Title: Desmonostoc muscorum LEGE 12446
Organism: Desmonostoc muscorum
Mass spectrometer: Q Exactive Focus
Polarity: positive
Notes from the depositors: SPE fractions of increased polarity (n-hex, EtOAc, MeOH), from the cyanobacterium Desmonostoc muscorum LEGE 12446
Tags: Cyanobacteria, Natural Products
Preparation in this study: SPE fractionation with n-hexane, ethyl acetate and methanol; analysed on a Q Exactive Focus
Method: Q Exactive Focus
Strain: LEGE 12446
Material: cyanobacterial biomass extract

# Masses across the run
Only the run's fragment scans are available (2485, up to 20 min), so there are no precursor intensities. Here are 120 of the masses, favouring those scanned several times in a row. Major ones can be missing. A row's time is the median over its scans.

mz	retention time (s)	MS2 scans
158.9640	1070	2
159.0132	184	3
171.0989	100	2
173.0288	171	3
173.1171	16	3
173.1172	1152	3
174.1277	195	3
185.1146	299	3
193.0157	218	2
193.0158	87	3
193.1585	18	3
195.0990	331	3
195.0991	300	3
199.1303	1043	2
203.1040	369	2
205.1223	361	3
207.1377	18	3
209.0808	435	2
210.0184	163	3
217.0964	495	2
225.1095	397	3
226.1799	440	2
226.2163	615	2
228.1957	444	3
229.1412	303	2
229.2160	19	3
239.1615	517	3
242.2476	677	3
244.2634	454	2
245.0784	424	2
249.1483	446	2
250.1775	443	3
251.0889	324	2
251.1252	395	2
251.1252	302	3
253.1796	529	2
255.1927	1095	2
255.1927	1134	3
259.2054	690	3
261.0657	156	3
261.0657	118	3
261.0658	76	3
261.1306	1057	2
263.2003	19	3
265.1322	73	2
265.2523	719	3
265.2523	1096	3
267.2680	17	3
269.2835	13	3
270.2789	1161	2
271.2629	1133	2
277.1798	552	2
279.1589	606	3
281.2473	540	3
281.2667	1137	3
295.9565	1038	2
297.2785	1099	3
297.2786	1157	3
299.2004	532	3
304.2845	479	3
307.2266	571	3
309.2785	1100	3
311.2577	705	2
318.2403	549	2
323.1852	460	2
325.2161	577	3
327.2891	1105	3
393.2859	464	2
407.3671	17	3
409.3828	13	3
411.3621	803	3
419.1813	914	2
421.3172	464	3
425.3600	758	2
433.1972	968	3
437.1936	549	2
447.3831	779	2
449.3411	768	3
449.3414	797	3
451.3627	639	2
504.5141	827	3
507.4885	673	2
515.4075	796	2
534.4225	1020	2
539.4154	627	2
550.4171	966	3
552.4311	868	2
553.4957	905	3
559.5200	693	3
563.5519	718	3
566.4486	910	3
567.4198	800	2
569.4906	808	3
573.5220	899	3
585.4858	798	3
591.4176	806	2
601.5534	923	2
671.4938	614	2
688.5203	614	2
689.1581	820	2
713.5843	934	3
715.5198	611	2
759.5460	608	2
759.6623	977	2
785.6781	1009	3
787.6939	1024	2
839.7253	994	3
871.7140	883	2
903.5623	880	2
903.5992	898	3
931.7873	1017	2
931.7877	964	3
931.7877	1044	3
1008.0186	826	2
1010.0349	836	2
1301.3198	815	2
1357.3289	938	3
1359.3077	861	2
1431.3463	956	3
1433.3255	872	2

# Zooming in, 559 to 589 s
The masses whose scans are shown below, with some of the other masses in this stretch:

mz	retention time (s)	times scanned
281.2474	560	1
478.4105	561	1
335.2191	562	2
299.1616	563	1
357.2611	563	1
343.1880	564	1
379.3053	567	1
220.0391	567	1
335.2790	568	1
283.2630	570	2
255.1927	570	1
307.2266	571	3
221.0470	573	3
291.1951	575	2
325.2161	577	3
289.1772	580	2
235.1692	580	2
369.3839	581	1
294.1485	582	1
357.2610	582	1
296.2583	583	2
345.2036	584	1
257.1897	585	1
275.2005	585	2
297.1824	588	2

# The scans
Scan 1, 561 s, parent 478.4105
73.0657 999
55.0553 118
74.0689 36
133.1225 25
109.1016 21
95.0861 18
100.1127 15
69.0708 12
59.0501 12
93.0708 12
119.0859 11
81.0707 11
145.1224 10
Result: Formula candidates: C26H56NO6+, score 0.79. Assuming C26H56NO6+: fragment formulas: 73.0657 C4H9O+, 55.0553 C4H7+. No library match.

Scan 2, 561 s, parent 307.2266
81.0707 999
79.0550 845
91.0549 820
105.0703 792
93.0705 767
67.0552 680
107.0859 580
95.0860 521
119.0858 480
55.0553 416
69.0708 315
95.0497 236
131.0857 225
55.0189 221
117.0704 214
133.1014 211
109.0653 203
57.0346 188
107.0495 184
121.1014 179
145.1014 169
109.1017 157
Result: The ion is C19H31O3+.
Peaks:
- 55.0189: C3H3O+
- 55.0553: C4H7+
- 57.0346: C3H5O+
- 67.0552: C5H7+
- 69.0708: C5H9+
- 79.0550: C6H7+
- 81.0707: C6H9+
- 91.0549: C7H7+
- 93.0705: C7H9+
- 95.0497: C6H7O+
- 95.0860: C7H11+
- 105.0703: C8H9+
- 107.0495: C7H7O+
- 107.0859: C8H11+
- 109.0653: C7H9O+
- 109.1017: C8H13+
- 117.0704: C9H9+
- 119.0858: C9H11+
- 121.1014: C9H13+
- 131.0857: C10H11+
- 133.1014: C10H13+
- 145.1014: C11H13+

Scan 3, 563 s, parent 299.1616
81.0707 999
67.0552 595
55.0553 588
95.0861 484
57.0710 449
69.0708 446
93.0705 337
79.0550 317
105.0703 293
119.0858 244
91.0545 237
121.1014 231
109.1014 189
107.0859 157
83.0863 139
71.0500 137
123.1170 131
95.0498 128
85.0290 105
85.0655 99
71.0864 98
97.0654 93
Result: Ion formula probably C17H24NaO3+. This ion alone may not settle the call.
Peaks:
- 55.0553: C4H7+
- 57.0710: C4H9+
- 67.0552: C5H7+
- 69.0708: C5H9+
- 71.0500: C4H7O+
- 71.0864: C5H11+
- 79.0550: C6H7+
- 81.0707: C6H9+
- 83.0863: C6H11+
- 85.0290: C4H5O2+
- 85.0655: C5H9O+
- 91.0545: C7H7+
- 93.0705: C7H9+
- 95.0498: C6H7O+
- 95.0861: C7H11+
- 97.0654: C6H9O+
- 105.0703: C8H9+
- 107.0859: C8H11+
- 109.1014: C8H13+
- 119.0858: C9H11+
- 121.1014: C9H13+
- 123.1170: C9H15+

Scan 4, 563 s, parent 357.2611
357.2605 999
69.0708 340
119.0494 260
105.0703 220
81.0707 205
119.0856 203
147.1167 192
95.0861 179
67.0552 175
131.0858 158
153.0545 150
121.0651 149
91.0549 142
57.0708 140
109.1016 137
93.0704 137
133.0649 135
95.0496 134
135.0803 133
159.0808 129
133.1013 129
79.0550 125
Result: Fragments with one fitting formula: 131.0858 C10H11+, 121.0651 C8H9O+, 119.0856 C9H11+, 109.1016 C8H13+, 105.0703 C8H9+, 95.0861 C7H11+, 95.0496 C6H7O+, 93.0704 C7H9+, 91.0549 C7H7+, 81.0707 C6H9+, 79.0550 C6H7+, 69.0708 C5H9+, 67.0552 C5H7+. Commonly read as 91.0549 (benzyl or tropylium), though other structures fit. No formula scored well. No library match.

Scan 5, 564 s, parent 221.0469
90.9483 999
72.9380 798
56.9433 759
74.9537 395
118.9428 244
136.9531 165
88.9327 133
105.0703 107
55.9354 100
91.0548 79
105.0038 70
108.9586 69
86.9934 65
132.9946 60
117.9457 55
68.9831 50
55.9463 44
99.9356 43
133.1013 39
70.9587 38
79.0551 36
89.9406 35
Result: Likely inorganic or metal-containing ion.

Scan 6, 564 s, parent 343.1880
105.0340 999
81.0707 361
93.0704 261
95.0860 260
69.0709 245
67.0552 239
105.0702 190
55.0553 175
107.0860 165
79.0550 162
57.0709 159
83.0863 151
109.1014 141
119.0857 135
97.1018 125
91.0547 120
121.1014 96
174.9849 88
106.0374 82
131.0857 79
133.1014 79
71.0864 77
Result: Ion formula probably C14H32O7P+. This spectrum alone may not be enough to confirm it.
Peaks:
- 55.0553: C4H7+
- 57.0709: C4H9+
- 67.0552: C5H7+
- 69.0709: C5H9+
- 71.0864: C5H11+
- 79.0550: C6H7+
- 81.0707: C6H9+
- 83.0863: C6H11+
- 91.0547: C7H7+
- 93.0704: C7H9+
- 95.0860: C7H11+
- 97.1018: C7H13+
- 105.0340: C7H5O+
- 105.0702: C8H9+
- 107.0860: C8H11+
- 109.1014: C8H13+
- 119.0857: C9H11+
- 121.1014: C9H13+
- 131.0857: C10H11+
- 133.1014: C10H13+
Candidates for C14H31O7P [M+H]+, with the chance of each:
- bis(2-butoxyethyl) 2-hydroxyethyl phosphate, CCCCOCCOP(=O)(OCCO)OCCOCCCC: 0.12
- other: 0.88

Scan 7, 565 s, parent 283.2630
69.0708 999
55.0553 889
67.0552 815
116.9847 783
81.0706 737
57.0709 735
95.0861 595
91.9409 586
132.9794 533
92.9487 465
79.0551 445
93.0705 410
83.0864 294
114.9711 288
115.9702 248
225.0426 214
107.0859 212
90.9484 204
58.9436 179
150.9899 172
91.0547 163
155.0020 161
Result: C18H35O2+; most likely C18H34O2 as [M+H]+. No structure assigned.
Peaks:
- 55.0553: C4H7+
- 57.0709: C4H9+
- 67.0552: C5H7+
- 69.0708: C5H9+
- 79.0551: C6H7+
- 81.0706: C6H9+
- 83.0864: C6H11+
- 91.0547: C7H7+
- 93.0705: C7H9+
- 95.0861: C7H11+
- 107.0859: C8H11+

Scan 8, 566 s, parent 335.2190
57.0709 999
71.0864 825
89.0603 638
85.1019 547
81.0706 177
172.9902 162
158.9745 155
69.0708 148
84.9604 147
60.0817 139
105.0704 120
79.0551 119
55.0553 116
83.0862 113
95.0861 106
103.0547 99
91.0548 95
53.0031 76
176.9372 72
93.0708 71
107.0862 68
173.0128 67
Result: Fragments with one fitting formula: 107.0862 C8H11+, 105.0704 C8H9+, 103.0547 C8H7+, 95.0861 C7H11+, 93.0708 C7H9+, 91.0548 C7H7+, 89.0603 C4H9O2+, 85.1019 C6H13+, 83.0862 C6H11+, 81.0706 C6H9+, 79.0551 C6H7+, 71.0864 C5H11+, 69.0708 C5H9+, 60.0817 C3H10N+. Commonly read as 89.0603 (polyethylene glycol unit), though other structures fit. No formula scored well. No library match.

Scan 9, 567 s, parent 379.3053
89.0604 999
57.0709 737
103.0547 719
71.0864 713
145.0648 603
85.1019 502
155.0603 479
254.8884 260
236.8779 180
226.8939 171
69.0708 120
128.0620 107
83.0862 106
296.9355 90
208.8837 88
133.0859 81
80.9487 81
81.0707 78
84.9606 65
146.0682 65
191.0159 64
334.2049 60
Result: Ion formula probably C20H43O6+.
Peaks:
- 57.0709: C4H9+
- 69.0708: C5H9+
- 71.0864: C5H11+
- 81.0707: C6H9+
- 83.0862: C6H11+
- 85.1019: C6H13+
- 89.0604: C4H9O2+
- 103.0547: C8H7+
- 133.0859: C6H13O3+

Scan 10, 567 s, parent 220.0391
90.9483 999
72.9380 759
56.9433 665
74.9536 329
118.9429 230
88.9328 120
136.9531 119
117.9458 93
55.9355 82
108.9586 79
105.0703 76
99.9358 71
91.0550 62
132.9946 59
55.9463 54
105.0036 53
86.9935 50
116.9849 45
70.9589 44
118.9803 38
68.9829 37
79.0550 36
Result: Likely inorganic or metal-containing ion.

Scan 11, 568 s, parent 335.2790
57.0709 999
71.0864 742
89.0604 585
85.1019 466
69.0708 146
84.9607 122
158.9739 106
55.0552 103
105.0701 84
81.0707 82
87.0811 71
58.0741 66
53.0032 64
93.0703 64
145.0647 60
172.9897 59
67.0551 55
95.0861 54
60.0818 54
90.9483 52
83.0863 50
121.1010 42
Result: C18H39O5+; most likely C18H38O5 as [M+H]+. No structure assigned. Likely class: Organooxygen compounds.
Peaks:
- 53.0032: C3HO+
- 55.0552: C4H7+
- 57.0709: C4H9+
- 67.0551: C5H7+
- 69.0708: C5H9+
- 71.0864: C5H11+
- 81.0707: C6H9+
- 83.0863: C6H11+
- 85.1019: C6H13+
- 87.0811: C5H11O+
- 93.0703: C7H9+
- 95.0861: C7H11+
- 105.0701: C8H9+
- 121.1010: C9H13+
Candidates for C18H38O5 [M+H]+, with the chance of each:
- 2-[2-[2-(2-decoxyethoxy)ethoxy]ethoxy]ethanol, CCCCCCCCCCOCCOCCOCCOCCO: 0.46
- 2-[2-[2-[2-(3-methylnonoxy)ethoxy]ethoxy]ethoxy]ethanol, CCCCCCC(C)CCOCCOCCOCCOCCO: 0.06
- other: 0.48

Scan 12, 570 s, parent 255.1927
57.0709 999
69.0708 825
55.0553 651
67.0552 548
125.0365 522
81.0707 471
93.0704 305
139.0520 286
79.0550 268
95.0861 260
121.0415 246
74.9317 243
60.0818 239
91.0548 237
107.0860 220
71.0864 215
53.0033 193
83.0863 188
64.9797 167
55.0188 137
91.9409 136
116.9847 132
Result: Fragments with one fitting formula: 71.0864 C5H11+. No formula scored well. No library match.

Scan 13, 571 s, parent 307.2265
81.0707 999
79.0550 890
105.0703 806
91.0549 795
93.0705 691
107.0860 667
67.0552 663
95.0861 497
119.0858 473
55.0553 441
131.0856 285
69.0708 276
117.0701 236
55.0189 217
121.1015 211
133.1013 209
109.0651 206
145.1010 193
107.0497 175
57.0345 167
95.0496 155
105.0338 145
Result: The ion is C19H31O3+.
Peaks:
- 55.0189: C3H3O+
- 55.0553: C4H7+
- 57.0345: C3H5O+
- 67.0552: C5H7+
- 69.0708: C5H9+
- 79.0550: C6H7+
- 81.0707: C6H9+
- 91.0549: C7H7+
- 93.0705: C7H9+
- 95.0496: C6H7O+
- 95.0861: C7H11+
- 105.0338: C7H5O+
- 105.0703: C8H9+
- 107.0497: C7H7O+
- 107.0860: C8H11+
- 109.0651: C7H9O+
- 117.0701: C9H9+
- 119.0858: C9H11+
- 121.1015: C9H13+
- 131.0856: C10H11+
- 133.1013: C10H13+

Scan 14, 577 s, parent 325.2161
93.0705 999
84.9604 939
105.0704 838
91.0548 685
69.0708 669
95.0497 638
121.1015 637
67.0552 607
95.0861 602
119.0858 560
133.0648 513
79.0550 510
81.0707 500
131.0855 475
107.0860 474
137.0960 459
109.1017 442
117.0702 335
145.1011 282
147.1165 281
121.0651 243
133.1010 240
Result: The ion is C22H29O2+.
Peaks:
- 67.0552: C5H7+
- 69.0708: C5H9+
- 79.0550: C6H7+
- 81.0707: C6H9+
- 91.0548: C7H7+
- 93.0705: C7H9+
- 95.0497: C6H7O+
- 95.0861: C7H11+
- 105.0704: C8H9+
- 107.0860: C8H11+
- 109.1017: C8H13+
- 117.0702: C9H9+
- 119.0858: C9H11+
- 121.0651: C8H9O+
- 121.1015: C9H13+
- 131.0855: C10H11+
- 133.0648: C9H9O+
- 133.1010: C10H13+
- 137.0960: C9H13O+
- 145.1011: C11H13+

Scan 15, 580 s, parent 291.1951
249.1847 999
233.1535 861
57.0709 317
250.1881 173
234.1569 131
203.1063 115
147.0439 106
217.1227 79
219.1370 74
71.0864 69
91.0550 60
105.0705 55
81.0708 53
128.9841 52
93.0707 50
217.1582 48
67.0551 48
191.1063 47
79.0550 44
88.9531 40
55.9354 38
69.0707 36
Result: Fragments with one fitting formula: 105.0705 C8H9+, 93.0707 C7H9+, 91.0550 C7H7+, 81.0708 C6H9+, 71.0864 C5H11+. No formula scored well. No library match.

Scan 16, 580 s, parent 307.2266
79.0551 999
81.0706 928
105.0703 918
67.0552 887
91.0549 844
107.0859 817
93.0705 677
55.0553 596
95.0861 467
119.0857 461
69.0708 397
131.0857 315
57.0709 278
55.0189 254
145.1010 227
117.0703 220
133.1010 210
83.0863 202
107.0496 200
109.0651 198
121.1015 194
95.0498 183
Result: The ion is C19H31O3+.
Peaks:
- 55.0189: C3H3O+
- 55.0553: C4H7+
- 57.0709: C4H9+
- 67.0552: C5H7+
- 69.0708: C5H9+
- 79.0551: C6H7+
- 81.0706: C6H9+
- 83.0863: C6H11+
- 91.0549: C7H7+
- 93.0705: C7H9+
- 95.0498: C6H7O+
- 95.0861: C7H11+
- 105.0703: C8H9+
- 107.0496: C7H7O+
- 107.0859: C8H11+
- 109.0651: C7H9O+
- 117.0703: C9H9+
- 119.0857: C9H11+
- 121.1015: C9H13+
- 131.0857: C10H11+
- 133.1010: C10H13+

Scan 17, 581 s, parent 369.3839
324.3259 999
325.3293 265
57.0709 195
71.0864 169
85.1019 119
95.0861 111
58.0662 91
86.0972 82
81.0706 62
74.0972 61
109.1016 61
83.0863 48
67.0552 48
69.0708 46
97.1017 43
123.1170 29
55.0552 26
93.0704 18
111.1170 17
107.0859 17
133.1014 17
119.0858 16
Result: The ion is C23H49N2O+.

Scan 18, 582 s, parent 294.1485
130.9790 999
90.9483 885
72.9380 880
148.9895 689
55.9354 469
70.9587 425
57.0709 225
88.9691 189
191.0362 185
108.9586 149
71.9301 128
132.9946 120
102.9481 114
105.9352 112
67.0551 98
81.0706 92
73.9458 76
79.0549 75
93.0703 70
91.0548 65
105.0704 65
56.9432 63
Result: Likely iron adduct ion: FeC13H29NONa+.

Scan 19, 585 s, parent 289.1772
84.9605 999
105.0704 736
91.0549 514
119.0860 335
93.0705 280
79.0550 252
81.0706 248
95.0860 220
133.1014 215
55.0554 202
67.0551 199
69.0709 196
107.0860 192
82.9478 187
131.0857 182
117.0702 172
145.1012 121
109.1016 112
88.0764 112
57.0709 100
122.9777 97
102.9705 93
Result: Ion formula probably C16H26NaO3+.
Peaks:
- 55.0554: C4H7+
- 57.0709: C4H9+
- 67.0551: C5H7+
- 69.0709: C5H9+
- 79.0550: C6H7+
- 81.0706: C6H9+
- 91.0549: C7H7+
- 93.0705: C7H9+
- 95.0860: C7H11+
- 105.0704: C8H9+
- 107.0860: C8H11+
- 109.1016: C8H13+
- 117.0702: C9H9+
- 119.0860: C9H11+
- 131.0857: C10H11+
- 133.1014: C10H13+
- 145.1012: C11H13+

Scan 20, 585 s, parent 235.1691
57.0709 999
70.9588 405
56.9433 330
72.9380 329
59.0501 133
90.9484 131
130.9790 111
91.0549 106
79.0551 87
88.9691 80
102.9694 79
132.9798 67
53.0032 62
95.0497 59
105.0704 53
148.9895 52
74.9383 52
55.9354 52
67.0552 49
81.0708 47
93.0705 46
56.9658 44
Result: C15H23O2+; most likely C15H22O2 as [M+H]+. No structure assigned. Some main peaks are unassigned, so the spectrum may be mixed.

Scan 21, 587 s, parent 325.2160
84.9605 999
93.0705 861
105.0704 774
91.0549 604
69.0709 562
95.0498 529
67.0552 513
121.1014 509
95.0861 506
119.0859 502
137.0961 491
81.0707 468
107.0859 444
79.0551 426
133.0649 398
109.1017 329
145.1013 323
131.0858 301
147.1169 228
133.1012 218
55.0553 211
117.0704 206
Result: The ion is C22H29O2+.
Peaks:
- 55.0553: C4H7+
- 67.0552: C5H7+
- 69.0709: C5H9+
- 79.0551: C6H7+
- 81.0707: C6H9+
- 91.0549: C7H7+
- 93.0705: C7H9+
- 95.0498: C6H7O+
- 95.0861: C7H11+
- 105.0704: C8H9+
- 107.0859: C8H11+
- 109.1017: C8H13+
- 117.0704: C9H9+
- 119.0859: C9H11+
- 121.1014: C9H13+
- 131.0858: C10H11+
- 133.0649: C9H9O+
- 133.1012: C10H13+
- 137.0961: C9H13O+
- 145.1013: C11H13+
- 147.1169: C11H15+

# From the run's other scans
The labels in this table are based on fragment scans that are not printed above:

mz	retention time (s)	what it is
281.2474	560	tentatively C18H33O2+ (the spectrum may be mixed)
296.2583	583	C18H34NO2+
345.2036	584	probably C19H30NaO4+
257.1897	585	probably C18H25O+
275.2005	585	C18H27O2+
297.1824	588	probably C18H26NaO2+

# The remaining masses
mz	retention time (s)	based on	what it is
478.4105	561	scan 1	no label
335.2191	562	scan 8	no label
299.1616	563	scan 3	tentatively C17H24NaO3+
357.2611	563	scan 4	no label
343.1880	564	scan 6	tentatively C14H32O7P+
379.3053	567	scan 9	tentatively C20H43O6+
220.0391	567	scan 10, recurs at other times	probably an inorganic or metal-containing ion (perhaps background, or a peak's tail)
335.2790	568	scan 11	probably C18H38O5 [M+H]+
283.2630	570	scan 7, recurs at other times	probably C18H34O2 [M+H]+ (perhaps background, or a peak's tail)
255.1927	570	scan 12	no label
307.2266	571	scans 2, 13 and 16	C19H31O3+
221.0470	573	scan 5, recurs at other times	probably an inorganic or metal-containing ion (perhaps background, or a peak's tail)
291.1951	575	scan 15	no label
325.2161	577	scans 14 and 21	C22H29O2+
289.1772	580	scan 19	tentatively C16H26NaO3+
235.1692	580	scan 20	probably C15H22O2 [M+H]+ (the spectrum may be mixed)
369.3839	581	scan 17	probably C23H49N2O+
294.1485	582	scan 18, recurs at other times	probably an iron adduct ion (perhaps background, or a peak's tail)
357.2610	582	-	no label